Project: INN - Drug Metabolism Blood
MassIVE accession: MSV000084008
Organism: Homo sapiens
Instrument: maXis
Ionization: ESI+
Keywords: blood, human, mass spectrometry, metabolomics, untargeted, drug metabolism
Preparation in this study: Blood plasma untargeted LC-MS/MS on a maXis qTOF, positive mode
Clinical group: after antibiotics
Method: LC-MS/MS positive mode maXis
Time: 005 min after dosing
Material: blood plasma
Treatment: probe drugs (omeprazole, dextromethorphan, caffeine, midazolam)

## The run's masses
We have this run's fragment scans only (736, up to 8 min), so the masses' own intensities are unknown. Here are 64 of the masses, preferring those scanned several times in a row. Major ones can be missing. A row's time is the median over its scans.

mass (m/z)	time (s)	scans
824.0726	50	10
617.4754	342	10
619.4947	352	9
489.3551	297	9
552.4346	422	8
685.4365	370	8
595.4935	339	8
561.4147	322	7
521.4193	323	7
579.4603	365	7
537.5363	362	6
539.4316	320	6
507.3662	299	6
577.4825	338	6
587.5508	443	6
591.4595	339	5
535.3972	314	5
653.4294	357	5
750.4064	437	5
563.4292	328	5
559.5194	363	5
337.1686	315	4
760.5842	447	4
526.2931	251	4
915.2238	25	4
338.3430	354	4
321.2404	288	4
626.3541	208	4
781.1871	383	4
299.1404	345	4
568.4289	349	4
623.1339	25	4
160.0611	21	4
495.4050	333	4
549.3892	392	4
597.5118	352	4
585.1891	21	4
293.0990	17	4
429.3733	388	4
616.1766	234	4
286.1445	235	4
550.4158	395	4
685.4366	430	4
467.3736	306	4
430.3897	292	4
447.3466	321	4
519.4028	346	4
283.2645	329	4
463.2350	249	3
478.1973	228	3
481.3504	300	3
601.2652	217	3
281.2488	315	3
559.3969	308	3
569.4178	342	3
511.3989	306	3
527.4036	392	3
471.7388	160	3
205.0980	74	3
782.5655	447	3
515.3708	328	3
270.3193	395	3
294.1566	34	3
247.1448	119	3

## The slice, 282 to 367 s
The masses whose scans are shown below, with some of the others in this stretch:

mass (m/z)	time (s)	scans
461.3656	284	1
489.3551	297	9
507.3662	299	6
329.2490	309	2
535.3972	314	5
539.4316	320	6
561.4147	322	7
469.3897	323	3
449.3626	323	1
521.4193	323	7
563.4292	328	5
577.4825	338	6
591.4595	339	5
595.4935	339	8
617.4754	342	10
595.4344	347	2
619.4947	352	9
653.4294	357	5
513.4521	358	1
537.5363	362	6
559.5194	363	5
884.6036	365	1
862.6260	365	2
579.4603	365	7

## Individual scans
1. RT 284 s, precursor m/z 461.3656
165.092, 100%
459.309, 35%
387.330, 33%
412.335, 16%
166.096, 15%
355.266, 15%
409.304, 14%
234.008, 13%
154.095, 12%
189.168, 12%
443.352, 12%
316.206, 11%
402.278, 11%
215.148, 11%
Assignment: Tentative composition C29H49O4+. This scan alone may not settle the call.

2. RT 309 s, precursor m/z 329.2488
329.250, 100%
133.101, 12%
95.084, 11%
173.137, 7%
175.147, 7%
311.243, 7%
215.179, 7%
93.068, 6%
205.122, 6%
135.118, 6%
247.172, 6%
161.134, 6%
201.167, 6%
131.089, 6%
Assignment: The ion is C22H33O2+.
Peak assignments: 329.250: precursor; 215.179: C16H23+ loss of C6H10O2; 205.122: C13H17O2+ loss of C9H16; 175.147: C13H19+ loss of C9H14O2; 161.134: C12H17+ loss of C10H16O2; 135.118: C10H15+ loss of C12H18O2; 133.101: C10H13+ loss of C12H20O2; 95.084: C7H11+

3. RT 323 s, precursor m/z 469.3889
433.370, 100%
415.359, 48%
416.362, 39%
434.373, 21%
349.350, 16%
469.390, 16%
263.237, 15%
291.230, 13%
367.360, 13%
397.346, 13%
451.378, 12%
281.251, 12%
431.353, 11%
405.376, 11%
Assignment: Tentative composition C28H53O5+.
Peak assignments: 469.390: precursor; 451.378: C28H51O4+ loss of H2O; 433.370: C28H49O3+ loss of 2 H2O; 415.359: C28H47O2+ loss of 3 H2O; 405.376: C27H49O2+ loss of CH2O2 + H2O; 397.346: C28H45O+; 367.360: C24H47O2+ loss of C4H6O3; 349.350: C24H45O+ loss of C4H8O4; 263.237: C18H31O+

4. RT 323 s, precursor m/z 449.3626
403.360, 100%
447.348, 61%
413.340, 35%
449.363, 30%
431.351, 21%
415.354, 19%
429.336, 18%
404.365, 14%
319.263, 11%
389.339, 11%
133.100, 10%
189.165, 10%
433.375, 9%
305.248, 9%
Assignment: Tentative composition C28H49O4+.
Peak assignments: 449.363: precursor; 431.351: C28H47O3+ loss of H2O; 413.340: C28H45O2+ loss of 2 H2O; 403.360: C27H47O2+ loss of CH2O2; 389.339: C26H45O2+ loss of C2H4O2; 319.263: C21H35O2+ loss of C7H14O2; 305.248: C20H33O2+ loss of C8H16O2; 189.165: C14H21+; 133.100: C10H13+

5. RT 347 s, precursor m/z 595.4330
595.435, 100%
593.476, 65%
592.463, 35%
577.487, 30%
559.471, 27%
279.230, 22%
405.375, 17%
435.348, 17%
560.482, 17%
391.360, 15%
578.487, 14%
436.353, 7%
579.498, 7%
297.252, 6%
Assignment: Tentative composition C36H60NaO5+. This ion alone may not settle the call.

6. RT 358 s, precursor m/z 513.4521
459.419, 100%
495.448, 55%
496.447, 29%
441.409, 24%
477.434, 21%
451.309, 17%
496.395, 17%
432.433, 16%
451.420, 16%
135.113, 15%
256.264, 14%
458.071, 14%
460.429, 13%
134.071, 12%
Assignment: Tentative composition C31H61O5+.
Peak assignments: 477.434: C31H57O3+ loss of 2 H2O; 459.419: C31H55O2+ loss of 3 H2O; 441.409: C31H53O+

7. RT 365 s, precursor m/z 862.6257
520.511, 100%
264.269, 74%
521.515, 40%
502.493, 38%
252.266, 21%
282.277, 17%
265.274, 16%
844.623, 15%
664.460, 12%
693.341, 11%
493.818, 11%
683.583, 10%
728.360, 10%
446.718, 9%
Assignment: C46H88NO13+; most likely C46H87NO13 as [M+H]+. No structure assigned.
Peak assignments: 844.623: C46H86NO12+ loss of H2O; 683.583: C41H79O7+ loss of C5H9NO6; 664.460: C34H66NO11+ loss of C12H22O2; 520.511: C34H66NO2+; 502.493: C34H64NO+; 282.277: C18H36NO+; 264.269: C18H34N+; 252.266: C17H34N+

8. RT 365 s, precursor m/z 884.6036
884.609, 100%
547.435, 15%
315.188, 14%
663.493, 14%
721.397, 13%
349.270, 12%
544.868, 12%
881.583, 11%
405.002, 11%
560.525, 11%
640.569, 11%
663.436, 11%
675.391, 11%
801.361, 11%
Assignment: Appears at about the same time as scan 7, and the two masses fit one molecule, C46H87NO13, as [M+H]+ there and [M+Na]+ here. Tentatively the lipid Hex2Cer 34:1;O2 (C46H87NO13, [M+Na]+). This ion alone may not settle the call.
Peak assignments: 884.609: precursor; 640.569: C40H75NNaO3+; 560.525: C33H70NO5+

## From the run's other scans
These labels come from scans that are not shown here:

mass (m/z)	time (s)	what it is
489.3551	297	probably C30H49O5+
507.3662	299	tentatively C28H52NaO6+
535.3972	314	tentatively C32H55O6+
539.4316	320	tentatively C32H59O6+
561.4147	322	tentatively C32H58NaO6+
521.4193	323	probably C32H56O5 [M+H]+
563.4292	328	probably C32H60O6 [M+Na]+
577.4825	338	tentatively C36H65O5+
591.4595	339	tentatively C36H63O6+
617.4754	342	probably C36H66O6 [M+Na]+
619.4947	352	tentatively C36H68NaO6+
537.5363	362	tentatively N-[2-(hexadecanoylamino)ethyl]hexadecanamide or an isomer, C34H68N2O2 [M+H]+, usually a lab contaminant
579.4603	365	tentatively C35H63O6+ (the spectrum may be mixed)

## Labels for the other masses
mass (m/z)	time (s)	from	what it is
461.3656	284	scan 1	tentatively C29H49O4+
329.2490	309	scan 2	C22H33O2+
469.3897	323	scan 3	tentatively C28H53O5+
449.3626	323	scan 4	tentatively C28H49O4+
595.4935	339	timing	probably [M+H]+ of the molecule that gives 617.4754 (C36H66O6)
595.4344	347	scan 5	tentatively C36H60NaO5+
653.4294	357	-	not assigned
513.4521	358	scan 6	tentatively C31H61O5+
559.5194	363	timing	probably [M+Na]+ of the molecule that gives 537.5363 (tentatively N-[2-(hexadecanoylamino)ethyl]hexadecanamide or an isomer), usually a lab contaminant
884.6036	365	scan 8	tentatively Hex2Cer 34:1;O2, C46H87NO13 [M+Na]+
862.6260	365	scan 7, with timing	probably [M+H]+ of the molecule that gives 884.6036 (tentatively Hex2Cer 34:1;O2)

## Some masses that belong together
- At 342 s, 2 masses probably come from one molecule, C36H66O6: 617.4754 [M+Na]+ and 595.4935 [M+H]+.
- At 362 s, 2 masses probably come from one molecule, tentatively N-[2-(hexadecanoylamino)ethyl]hexadecanamide or an isomer (C34H68N2O2), usually a lab contaminant: 537.5363 [M+H]+ and 559.5194 [M+Na]+.
- At 365 s, 2 masses probably come from one molecule, tentatively Hex2Cer 34:1;O2 (C46H87NO13): 884.6036 [M+Na]+ and 862.6260 [M+H]+.